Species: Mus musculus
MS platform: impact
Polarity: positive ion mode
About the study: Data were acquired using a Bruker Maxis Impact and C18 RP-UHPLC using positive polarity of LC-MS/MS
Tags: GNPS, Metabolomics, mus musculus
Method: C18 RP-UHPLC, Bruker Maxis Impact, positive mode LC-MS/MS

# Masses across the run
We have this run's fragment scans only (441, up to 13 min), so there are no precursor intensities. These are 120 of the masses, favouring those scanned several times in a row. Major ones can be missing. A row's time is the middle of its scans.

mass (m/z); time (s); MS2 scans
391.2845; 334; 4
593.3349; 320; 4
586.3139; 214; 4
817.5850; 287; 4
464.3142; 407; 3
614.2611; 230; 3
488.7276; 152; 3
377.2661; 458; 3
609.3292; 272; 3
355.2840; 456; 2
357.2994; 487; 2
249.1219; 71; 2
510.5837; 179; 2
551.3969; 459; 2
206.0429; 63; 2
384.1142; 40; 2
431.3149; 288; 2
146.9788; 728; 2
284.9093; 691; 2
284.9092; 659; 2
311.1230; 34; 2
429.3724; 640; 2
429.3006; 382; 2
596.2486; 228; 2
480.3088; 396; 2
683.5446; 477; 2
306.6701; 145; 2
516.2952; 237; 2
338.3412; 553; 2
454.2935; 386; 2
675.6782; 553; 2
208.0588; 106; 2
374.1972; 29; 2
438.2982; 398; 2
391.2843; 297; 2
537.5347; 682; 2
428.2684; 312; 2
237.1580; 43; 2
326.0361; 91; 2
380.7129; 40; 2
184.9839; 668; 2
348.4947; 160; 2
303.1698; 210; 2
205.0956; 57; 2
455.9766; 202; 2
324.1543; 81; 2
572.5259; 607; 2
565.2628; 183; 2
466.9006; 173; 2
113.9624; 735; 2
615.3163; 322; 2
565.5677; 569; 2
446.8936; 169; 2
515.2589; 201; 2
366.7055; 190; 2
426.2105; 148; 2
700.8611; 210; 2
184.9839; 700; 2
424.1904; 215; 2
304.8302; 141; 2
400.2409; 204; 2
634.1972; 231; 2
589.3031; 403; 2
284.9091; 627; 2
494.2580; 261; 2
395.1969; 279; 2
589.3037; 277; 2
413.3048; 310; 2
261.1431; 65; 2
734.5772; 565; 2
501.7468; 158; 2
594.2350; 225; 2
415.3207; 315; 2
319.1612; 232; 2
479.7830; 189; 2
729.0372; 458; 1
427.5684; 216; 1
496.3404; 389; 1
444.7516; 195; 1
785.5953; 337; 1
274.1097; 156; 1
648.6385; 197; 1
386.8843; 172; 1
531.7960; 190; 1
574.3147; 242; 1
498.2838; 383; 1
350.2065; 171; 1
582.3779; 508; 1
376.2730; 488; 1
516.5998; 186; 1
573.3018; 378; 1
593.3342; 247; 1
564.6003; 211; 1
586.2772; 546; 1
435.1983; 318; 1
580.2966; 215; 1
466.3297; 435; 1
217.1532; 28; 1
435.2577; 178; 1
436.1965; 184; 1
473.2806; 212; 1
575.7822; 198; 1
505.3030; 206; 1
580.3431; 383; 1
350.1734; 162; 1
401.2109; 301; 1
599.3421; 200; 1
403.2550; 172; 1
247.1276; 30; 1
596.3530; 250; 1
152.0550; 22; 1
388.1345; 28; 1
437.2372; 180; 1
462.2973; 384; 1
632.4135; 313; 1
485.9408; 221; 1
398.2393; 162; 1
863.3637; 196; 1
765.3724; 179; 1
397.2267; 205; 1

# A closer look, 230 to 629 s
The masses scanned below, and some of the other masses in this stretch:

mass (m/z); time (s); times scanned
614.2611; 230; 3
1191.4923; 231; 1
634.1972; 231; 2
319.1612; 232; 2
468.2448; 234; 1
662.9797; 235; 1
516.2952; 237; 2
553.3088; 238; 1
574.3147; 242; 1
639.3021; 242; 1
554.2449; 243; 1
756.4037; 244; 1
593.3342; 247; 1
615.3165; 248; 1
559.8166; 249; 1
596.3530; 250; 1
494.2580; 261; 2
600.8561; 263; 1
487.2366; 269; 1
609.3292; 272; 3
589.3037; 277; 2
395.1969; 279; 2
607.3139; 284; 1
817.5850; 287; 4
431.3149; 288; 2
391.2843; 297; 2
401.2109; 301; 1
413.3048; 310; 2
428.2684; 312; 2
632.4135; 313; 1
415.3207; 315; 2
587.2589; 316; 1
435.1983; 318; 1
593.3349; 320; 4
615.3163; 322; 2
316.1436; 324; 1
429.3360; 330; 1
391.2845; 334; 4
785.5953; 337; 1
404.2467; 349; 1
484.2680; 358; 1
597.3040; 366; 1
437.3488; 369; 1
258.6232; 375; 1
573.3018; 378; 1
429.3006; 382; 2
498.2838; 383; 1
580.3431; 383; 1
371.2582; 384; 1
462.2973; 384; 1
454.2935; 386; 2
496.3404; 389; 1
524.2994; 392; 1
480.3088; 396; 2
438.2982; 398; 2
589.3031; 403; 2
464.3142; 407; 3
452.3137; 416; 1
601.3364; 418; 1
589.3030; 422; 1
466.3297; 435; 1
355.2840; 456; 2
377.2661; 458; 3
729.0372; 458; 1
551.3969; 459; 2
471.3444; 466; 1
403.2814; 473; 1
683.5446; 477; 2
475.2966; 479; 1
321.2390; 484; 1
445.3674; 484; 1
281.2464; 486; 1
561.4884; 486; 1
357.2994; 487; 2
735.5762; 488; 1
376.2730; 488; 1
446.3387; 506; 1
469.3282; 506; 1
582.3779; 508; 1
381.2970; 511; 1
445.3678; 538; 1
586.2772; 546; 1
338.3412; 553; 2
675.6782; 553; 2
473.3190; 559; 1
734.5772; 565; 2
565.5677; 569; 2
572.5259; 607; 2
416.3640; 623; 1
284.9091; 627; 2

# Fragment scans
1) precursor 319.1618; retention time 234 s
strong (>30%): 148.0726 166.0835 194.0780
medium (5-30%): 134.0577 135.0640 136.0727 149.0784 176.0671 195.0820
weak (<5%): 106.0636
Formula candidates: C12H23N4O6+, score 0.24. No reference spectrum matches.

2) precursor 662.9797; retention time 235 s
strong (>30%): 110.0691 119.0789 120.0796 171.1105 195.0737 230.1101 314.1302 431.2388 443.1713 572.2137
Fragments with one fitting formula: 120.0796 C8H10N+. Often a marker: 120.0796 (phenylalanine immonium); isomers are possible. No formula scored well. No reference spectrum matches.

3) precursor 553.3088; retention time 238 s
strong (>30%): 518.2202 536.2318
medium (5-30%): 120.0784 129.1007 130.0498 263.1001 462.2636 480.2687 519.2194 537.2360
No formula scored well. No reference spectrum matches.

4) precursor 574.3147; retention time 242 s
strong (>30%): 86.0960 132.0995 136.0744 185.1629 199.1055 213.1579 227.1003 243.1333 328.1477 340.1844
Fragments with one fitting formula: 86.0960 C5H12N+. Often a marker: 86.0960 (leucine or isoleucine immonium); isomers are possible. No formula scored well. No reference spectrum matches.

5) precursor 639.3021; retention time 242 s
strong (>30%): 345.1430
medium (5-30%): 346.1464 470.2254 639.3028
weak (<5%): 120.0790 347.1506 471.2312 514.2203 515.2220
Likely formula C33H42N4O9 ([M+H]+, ion C33H43N4O9+). Likely class: Tetrapyrroles and derivatives.

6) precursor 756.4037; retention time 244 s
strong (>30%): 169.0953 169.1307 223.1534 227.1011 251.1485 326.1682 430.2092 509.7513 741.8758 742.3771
No formula scored well. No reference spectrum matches.

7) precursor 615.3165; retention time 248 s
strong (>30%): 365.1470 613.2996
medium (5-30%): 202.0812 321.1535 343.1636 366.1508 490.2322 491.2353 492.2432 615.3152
[M+Na]+ of C33H44N4O6; best candidate, uncertain: Urobilinogen, CCC1=C(C)C(Cc2[nH]c(Cc3[nH]c(CC4NC(=O)C(C)=C4CC)c(C)c3CCC(=O)O)c(CCC(=O)O)c2C)NC1=O. Likely class: Tetrapyrroles and derivatives.
Structure candidates for C33H44N4O6 [M+Na]+, most likely first:
  Urobilinogen, CCC1=C(C)C(Cc2[nH]c(Cc3[nH]c(CC4NC(=O)C(C)=C4CC)c(C)c3CCC(=O)O)c(CCC(=O)O)c2C)NC1=O (0.60)
  CCC1=C(C)C(Cc2[nH]c(Cc3[nH]c(CC4NC(=O)C(CC)=C4C)c(C)c3CCC(=O)O)c(CCC(=O)O)c2C)NC1=O (0.05)
  none of these (0.35)

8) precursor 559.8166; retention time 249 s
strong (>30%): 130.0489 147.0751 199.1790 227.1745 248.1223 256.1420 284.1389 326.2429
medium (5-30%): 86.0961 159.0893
Fragments with one fitting formula: 130.0489 C5H8NO3+, 86.0961 C5H12N+. Often a marker: 86.0961 (leucine or isoleucine immonium); isomers are possible. No formula scored well. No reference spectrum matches.

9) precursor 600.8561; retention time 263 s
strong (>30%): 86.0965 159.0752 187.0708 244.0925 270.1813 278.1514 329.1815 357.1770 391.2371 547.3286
Fragments with one fitting formula: 86.0965 C5H12N+. Often a marker: 86.0965 (leucine or isoleucine immonium); isomers are possible. No formula scored well. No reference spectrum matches.

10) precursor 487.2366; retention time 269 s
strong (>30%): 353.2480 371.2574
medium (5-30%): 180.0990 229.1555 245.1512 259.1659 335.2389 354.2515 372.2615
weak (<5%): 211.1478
Tentative composition C24H39O8S+. Likely class: Steroids and steroid derivatives.
Structure candidates for C24H38O8S [M+H]+, most likely first:
  CC(CCC(=O)O)C1CCC2C3C(OS(=O)(=O)O)CC4CC(=O)CCC4(C)C3CC(O)C12C (0.22)
  CC(CCC(=O)O)C1CCC2C3C(O)C=C4CC(OS(=O)(=O)O)CCC4(C)C3CC(O)C12C (in silico) (0.03)
  none of these (0.75)
Fragment ions:
  211.1478 C16H19+
  229.1555 C16H21O+
  245.1512 C16H21O2+
  259.1659 C17H23O2+
  371.2574 C21H39O3S+

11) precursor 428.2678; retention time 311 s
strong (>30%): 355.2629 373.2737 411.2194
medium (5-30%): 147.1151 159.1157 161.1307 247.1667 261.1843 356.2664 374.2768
Fragments with one fitting formula: 159.1157 C12H15+. No formula scored well. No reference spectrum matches.

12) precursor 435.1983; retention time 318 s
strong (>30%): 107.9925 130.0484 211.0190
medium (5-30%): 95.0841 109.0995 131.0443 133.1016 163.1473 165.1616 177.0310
Fragments with one fitting formula: 163.1473 C12H19+, 130.0484 C5H8NO3+. No formula scored well. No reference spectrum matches.

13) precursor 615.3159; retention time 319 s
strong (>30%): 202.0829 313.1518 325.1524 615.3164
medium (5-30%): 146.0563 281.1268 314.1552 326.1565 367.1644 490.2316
Likely Urobilinogen, CCC1=C(C)C(Cc2[nH]c(Cc3[nH]c(CC4NC(=O)C(C)=C4CC)c(C)c3CCC(=O)O)c(CCC(=O)O)c2C)NC1=O (C33H44N4O6, [M+Na]+). Likely class: Tetrapyrroles and derivatives.
Structure candidates for C33H44N4O6 [M+Na]+, most likely first:
  Urobilinogen, CCC1=C(C)C(Cc2[nH]c(Cc3[nH]c(CC4NC(=O)C(C)=C4CC)c(C)c3CCC(=O)O)c(CCC(=O)O)c2C)NC1=O (0.71)
  CCC1=C(C)C(Cc2[nH]c(Cc3[nH]c(CC4NC(=O)C(CC)=C4C)c(C)c3CCC(=O)O)c(CCC(=O)O)c2C)NC1=O (0.08)
  none of these (0.21)
Fragment ions:
  146.0563 C7H9NNaO+
  615.3164 C33H44N4NaO6+ precursor

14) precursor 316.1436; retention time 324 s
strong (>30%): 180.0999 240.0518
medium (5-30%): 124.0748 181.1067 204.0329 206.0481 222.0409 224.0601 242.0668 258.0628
Reads as calcium adduct ion (CaC13H26NO5+).

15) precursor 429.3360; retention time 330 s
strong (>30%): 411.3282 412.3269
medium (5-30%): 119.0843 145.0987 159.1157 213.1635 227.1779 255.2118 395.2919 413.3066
The ion is C28H45O3+. Likely class: Steroids and steroid derivatives.
Fragment ions:
  119.0843 C9H11+
  145.0987 C11H13+
  159.1157 C12H15+
  213.1635 C16H21+
  227.1779 C17H23+
  395.2919 C27H39O2+

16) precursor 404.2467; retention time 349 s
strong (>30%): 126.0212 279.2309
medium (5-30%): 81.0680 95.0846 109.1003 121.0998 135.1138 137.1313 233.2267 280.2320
A weak lead: FA 18:2;O amide of taurine, C20H37NO5S, [M+H]+. A better scan would help confirm this.
Fragment ions:
  81.0680 C6H9+
  95.0846 C7H11+
  109.1003 C8H13+
  121.0998 C9H13+
  126.0212 C2H8NO3S+
  137.1313 C10H17+
  279.2309 C18H31O2+

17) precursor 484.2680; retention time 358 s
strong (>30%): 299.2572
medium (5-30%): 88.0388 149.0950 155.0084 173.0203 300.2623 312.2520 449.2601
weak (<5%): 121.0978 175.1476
Likely the lipid LPS 15:0 (C21H42NO9P, [M+H]+).
Fragment ions:
  88.0388 C3H6NO2+
  149.0950 C10H13O+
  155.0084 C3H8O5P+
  173.0203 C3H10O6P+
  175.1476 C13H19+
  299.2572 C18H35O3+
  312.2520 C18H34NO3+

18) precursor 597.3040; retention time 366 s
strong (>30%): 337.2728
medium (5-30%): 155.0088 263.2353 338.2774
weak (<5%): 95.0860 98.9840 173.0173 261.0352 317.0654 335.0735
A weak lead: LPI 18:2, C27H49O12P, [M+H]+.
Fragment ions:
  95.0860 C7H11+
  98.9840 H4O4P+
  155.0088 C3H8O5P+
  263.2353 C18H31O+
  317.0654 C16H13O7+
  337.2728 C21H37O3+

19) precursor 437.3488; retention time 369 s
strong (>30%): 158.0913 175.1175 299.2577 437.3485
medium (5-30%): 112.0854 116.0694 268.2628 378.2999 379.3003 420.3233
A weak lead: FA 18:2 amide of arginine, C24H44N4O3, [M+H]+.
Fragment ions:
  112.0854 C5H10N3+
  116.0694 C5H10NO2+
  158.0913 C6H12N3O2+
  175.1175 C6H15N4O2+
  268.2628 C17H34NO+
  378.2999 C23H40NO3+ (CH5N3 lost)
  437.3485 C24H45N4O3+ precursor

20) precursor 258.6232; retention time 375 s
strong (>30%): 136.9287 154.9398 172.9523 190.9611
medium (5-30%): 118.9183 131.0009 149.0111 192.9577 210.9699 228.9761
Likely inorganic or metal-containing ion.

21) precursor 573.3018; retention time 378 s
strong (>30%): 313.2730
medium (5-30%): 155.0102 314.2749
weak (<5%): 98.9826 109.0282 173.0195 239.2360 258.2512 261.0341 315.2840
Likely the lipid LPI 16:0 (C25H49O12P, [M+H]+).
Fragment ions:
  173.0195 C3H10O6P+
  239.2360 C16H31O+
  313.2730 C19H37O3+

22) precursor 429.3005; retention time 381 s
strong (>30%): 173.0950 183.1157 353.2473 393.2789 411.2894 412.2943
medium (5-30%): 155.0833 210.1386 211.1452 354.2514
The ion is C27H41O4+. Likely class: Steroids and steroid derivatives.
Fragment ions:
  155.0833 C12H11+
  173.0950 C12H13O+
  183.1157 C14H15+
  211.1452 C16H19+
  353.2473 C24H33O2+ (C3H8O2 lost)

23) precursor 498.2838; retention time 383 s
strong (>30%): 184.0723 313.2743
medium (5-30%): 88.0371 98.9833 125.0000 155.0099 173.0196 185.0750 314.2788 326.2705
A weak lead: LPS 16:0, C22H44NO9P, [M+H]+.
Fragment ions:
  98.9833 H4O4P+
  125.0000 C2H6O4P+
  155.0099 C3H8O5P+
  173.0196 C3H10O6P+
  184.0723 C5H15NO4P+

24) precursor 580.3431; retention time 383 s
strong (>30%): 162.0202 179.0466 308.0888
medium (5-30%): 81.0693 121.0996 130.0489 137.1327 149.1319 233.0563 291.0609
Tentatively CC(C)=CCCC(C)=CCCC(C)=CCCC(C)=CCSCC(NC(=O)CCC(N)C(=O)O)C(=O)NCC(=O)O or a related isomer (C30H49N3O6S, [M+H]+). Likely class: Carboxylic acids and derivatives.
Fragment ions:
  81.0693 C6H9+
  121.0996 C9H13+
  130.0489 C5H8NO3+
  149.1319 C11H17+
  162.0202 C5H8NO3S+

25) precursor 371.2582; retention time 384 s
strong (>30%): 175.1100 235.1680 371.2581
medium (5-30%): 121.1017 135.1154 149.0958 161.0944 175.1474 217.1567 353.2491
Likely 3-oxochola-4,6-dien-24-oate, CC(CCC(=O)O)C1CCC2C3C=CC4=CC(=O)CCC4(C)C3CCC12C (C24H34O3, [M+H]+). Likely class: Steroids and steroid derivatives.
Structure candidates for C24H34O3 [M+H]+, most likely first:
  3-oxochola-4,6-dien-24-oate, CC(CCC(=O)O)C1CCC2C3C=CC4=CC(=O)CCC4(C)C3CCC12C (0.85)
  C=CCC1CC2=CC(=O)CCC2(C)C2CCC3(C)C(CC(=O)O)CCC3C12 (0.03)
  none of these (0.12)
Fragment ions:
  135.1154 C10H15+
  149.0958 C10H13O+
  161.0944 C11H13O+
  175.1100 C12H15O+
  175.1474 C13H19+
  217.1567 C15H21O+
  235.1680 C15H23O2+
  371.2581 C24H35O3+ precursor

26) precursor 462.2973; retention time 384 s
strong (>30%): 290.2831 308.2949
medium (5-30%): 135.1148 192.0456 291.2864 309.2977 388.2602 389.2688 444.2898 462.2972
Likely the lipid LPE O-18:3 (C23H44NO6P, [M+H]+).
Fragment ions:
  135.1148 C10H15+
  290.2831 C20H36N+
  388.2602 C20H39NO4P+ (C3H6O2 lost)
  462.2972 C23H45NO6P+ precursor

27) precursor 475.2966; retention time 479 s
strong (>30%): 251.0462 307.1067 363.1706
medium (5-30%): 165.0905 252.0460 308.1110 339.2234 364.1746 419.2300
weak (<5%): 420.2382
Likely formula C28H43O4P ([M+H]+, ion C28H44O4P+). Likely class: Organic phosphoric acids and derivatives.
Fragment ions:
  307.1067 C16H20O4P+
  363.1706 C20H28O4P+
  419.2300 C24H36O4P+ (C4H8 lost)

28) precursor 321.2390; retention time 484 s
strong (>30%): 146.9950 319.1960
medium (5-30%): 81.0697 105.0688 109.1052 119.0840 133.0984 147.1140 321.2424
Fragments with one fitting formula: 105.0688 C8H9+, 81.0697 C6H9+. No formula scored well. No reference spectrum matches.

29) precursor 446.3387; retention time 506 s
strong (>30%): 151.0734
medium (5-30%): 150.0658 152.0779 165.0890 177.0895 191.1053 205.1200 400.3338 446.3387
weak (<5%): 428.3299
Formula candidates: C26H44N3O3+, score 0.74. If right, neutral C26H43N3O3, [M+H]+. If C26H44N3O3+: fragment formulas: 205.1200 C13H17O2+, 191.1053 C12H15O2+, 177.0895 C11H13O2+, 165.0890 C10H13O2+, 151.0734 C9H11O2+, 150.0658 C7H8N3O+. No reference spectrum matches.

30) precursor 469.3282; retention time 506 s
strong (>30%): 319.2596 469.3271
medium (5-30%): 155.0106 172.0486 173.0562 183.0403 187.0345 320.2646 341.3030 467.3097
Likely formula C28H46O4 ([M+Na]+, ion C28H46NaO4+). Likely class: Prenol lipids. Another ion of the same compound would help confirm this.
Fragment ions:
  173.0562 C9H10NaO2+
  183.0403 C10H8NaO2+
  187.0345 C9H8NaO3+
  341.3030 C21H41O3+
  469.3271 C28H46NaO4+ precursor

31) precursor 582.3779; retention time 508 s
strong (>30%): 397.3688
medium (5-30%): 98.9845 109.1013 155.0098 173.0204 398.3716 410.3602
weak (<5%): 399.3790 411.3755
The ion is C28H57NO9P+.

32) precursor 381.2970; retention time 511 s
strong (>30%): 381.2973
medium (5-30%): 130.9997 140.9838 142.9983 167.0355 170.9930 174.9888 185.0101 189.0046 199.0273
The ion is C21H42NaO4+. Another ion of the same compound would help confirm this.

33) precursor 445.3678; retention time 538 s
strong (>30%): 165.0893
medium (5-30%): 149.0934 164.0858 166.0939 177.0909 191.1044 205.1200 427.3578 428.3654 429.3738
The ion is C29H49O3+. Likely class: Prenol lipids. A better scan would help confirm this.
Structure candidates for C29H48O3 [M+H]+, most likely first:
  Cc1c(C)c2c(c(C)c1O)CC(=O)C(C)(CCCC(C)CCCC(C)CCCC(C)C)O2 (0.07)
  Cc1c(C)c2c(c(C)c1O)CCC(C)(CCCC(C)CCCC(C)CCCC(C)C=O)O2 (in silico) (0.05)
  none of these (0.88)
Fragment ions:
  165.0893 C10H13O2+
  177.0909 C11H13O2+
  191.1044 C12H15O2+
  205.1200 C13H17O2+

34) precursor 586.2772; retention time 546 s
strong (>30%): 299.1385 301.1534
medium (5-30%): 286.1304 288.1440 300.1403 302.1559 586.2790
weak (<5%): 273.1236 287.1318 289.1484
Formula candidates: C28H45NO10P+, score 0.09. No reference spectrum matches.

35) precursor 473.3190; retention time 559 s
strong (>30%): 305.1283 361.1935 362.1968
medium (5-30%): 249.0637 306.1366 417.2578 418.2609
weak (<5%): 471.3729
Likely formula C29H45O3P ([M+H]+, ion C29H46O3P+).
Structure candidates for C29H45O3P [M+H]+, most likely first:
  CC(C)(C)c1ccc(OP(C)(=O)Oc2ccc(C(C)(C)C)cc2C(C)(C)C)c(C(C)(C)C)c1 (0.25)
  bis(2,4-ditert-butylphenyl) methyl phosphite, COP(Oc1ccc(C(C)(C)C)cc1C(C)(C)C)Oc1ccc(C(C)(C)C)cc1C(C)(C)C (0.14)
  Cc1cc(C(C)(C)C)c(OP(O)Oc2ccc(C(C)(C)C)cc2C(C)(C)C)c(C(C)(C)C)c1 (0.11)
  none of these (0.50)
Fragment ions:
  249.0637 C13H14O3P+
  305.1283 C17H22O3P+

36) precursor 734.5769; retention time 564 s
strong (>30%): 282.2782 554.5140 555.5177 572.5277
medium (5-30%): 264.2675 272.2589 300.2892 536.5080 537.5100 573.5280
Likely formula C40H79NO10 ([M+H]+, ion C40H80NO10+). Likely class: Sphingolipids. A better scan would help confirm this.
Fragment ions:
  264.2675 C18H34N+
  282.2782 C18H36NO+
  300.2892 C18H38NO2+
  554.5140 C34H68NO4+

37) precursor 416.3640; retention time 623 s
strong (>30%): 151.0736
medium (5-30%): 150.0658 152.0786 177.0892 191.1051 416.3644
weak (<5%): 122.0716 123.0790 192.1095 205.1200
Formula candidates: C26H46N3O+, score 0.40. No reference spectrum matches.

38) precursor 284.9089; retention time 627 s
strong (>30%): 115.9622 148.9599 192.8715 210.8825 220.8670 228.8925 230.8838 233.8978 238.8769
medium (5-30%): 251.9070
Likely inorganic or metal-containing ion.

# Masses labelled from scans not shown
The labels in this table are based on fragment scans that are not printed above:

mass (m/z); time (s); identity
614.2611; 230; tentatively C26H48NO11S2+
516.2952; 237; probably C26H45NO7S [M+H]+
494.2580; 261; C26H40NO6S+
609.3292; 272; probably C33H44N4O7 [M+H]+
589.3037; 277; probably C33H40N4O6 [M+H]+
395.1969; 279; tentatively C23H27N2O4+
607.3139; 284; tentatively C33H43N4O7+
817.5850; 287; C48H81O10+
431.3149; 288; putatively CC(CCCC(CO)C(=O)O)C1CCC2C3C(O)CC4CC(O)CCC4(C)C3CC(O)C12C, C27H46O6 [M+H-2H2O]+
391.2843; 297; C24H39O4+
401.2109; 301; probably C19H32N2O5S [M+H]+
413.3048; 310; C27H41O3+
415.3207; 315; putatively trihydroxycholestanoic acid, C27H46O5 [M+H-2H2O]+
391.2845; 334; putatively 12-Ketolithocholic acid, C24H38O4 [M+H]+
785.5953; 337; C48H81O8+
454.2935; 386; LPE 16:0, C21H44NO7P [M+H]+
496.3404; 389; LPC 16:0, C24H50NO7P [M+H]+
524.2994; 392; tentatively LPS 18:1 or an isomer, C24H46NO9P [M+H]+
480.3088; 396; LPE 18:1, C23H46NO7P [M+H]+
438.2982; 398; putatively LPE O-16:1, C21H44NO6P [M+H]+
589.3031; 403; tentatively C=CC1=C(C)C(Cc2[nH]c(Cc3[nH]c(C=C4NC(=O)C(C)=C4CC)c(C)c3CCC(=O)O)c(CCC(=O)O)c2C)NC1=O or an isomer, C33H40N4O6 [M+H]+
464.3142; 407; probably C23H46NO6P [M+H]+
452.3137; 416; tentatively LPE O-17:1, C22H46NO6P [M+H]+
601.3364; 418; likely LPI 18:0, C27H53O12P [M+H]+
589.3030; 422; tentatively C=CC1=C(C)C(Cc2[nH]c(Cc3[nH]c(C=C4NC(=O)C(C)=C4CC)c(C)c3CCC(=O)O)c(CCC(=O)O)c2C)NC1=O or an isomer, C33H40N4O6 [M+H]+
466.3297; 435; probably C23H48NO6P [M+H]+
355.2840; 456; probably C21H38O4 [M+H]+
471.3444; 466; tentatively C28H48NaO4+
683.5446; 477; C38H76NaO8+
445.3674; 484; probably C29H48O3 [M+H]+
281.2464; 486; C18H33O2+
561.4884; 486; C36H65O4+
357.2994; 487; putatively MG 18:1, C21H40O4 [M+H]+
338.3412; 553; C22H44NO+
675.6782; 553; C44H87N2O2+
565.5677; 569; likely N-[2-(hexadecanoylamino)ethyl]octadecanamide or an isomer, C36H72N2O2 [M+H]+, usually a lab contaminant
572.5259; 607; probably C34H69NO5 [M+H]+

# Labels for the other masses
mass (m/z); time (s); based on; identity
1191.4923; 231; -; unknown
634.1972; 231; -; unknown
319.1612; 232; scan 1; unknown
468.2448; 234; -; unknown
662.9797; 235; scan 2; unknown
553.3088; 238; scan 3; unknown
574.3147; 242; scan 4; unknown
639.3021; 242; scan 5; probably C33H42N4O9 [M+H]+
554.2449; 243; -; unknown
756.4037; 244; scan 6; unknown
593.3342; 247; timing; probably [M+H]+ of the molecule that gives 615.3165 (tentatively Urobilinogen)
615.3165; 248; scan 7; tentatively Urobilinogen, C33H44N4O6 [M+Na]+
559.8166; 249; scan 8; unknown
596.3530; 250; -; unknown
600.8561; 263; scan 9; unknown
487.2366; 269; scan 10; tentatively C24H39O8S+
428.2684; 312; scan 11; unknown
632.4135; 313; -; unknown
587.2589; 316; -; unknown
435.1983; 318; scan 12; unknown
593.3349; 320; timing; probably [M+H]+ of the molecule that gives 615.3163 (likely Urobilinogen)
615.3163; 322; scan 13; likely Urobilinogen, C33H44N4O6 [M+Na]+
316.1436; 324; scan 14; probably a calcium adduct ion
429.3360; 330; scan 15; C28H45O3+
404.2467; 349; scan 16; tentatively FA 18:2;O amide of taurine, C20H37NO5S [M+H]+
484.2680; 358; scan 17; likely LPS 15:0, C21H42NO9P [M+H]+
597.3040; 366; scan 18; tentatively LPI 18:2, C27H49O12P [M+H]+
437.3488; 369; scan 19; tentatively FA 18:2 amide of arginine, C24H44N4O3 [M+H]+
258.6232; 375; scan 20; probably an inorganic or metal-containing ion
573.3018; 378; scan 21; likely LPI 16:0, C25H49O12P [M+H]+
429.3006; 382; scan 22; C27H41O4+
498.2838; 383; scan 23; tentatively LPS 16:0, C22H44NO9P [M+H]+
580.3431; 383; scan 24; tentatively CC(C)=CCCC(C)=CCCC(C)=CCCC(C)=CCSCC(NC(=O)CCC(N)C(=O)O)C(=O)NCC(=O)O or an isomer, C30H49N3O6S [M+H]+
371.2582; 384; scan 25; likely 3-oxochola-4,6-dien-24-oate, C24H34O3 [M+H]+
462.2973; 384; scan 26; likely LPE O-18:3, C23H44NO6P [M+H]+
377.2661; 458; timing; probably [M+Na]+ of the molecule that gives 355.2840 (C21H38O4)
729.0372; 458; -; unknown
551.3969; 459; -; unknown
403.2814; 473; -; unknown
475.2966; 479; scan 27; probably C28H43O4P [M+H]+
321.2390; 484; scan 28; unknown
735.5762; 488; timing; probably [2M+Na]+ of the molecule that gives 357.2994 (putatively MG 18:1)
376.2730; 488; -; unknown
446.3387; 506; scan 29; unknown
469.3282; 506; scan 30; probably C28H46O4 [M+Na]+
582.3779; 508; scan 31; probably C28H57NO9P+
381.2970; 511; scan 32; probably C21H42NaO4+
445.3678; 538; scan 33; probably C29H49O3+
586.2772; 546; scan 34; unknown
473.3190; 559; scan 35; probably C29H45O3P [M+H]+
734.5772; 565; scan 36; probably C40H79NO10 [M+H]+
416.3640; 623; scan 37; unknown
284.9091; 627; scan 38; probably an inorganic or metal-containing ion

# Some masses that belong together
- At 248 s, 2 masses probably come from one molecule, tentatively Urobilinogen (C33H44N4O6): 615.3165 [M+Na]+ and 593.3342 [M+H]+.
- At 322 s, 2 masses probably come from one molecule, likely Urobilinogen (C33H44N4O6): 615.3163 [M+Na]+ and 593.3349 [M+H]+.
- At 456 s, 2 masses probably come from one molecule, C21H38O4: 355.2840 [M+H]+ and 377.2661 [M+Na]+.
- At 487 s, 2 masses probably come from one molecule, putatively MG 18:1 (C21H40O4): 357.2994 [M+H]+ and 735.5762 [2M+Na]+.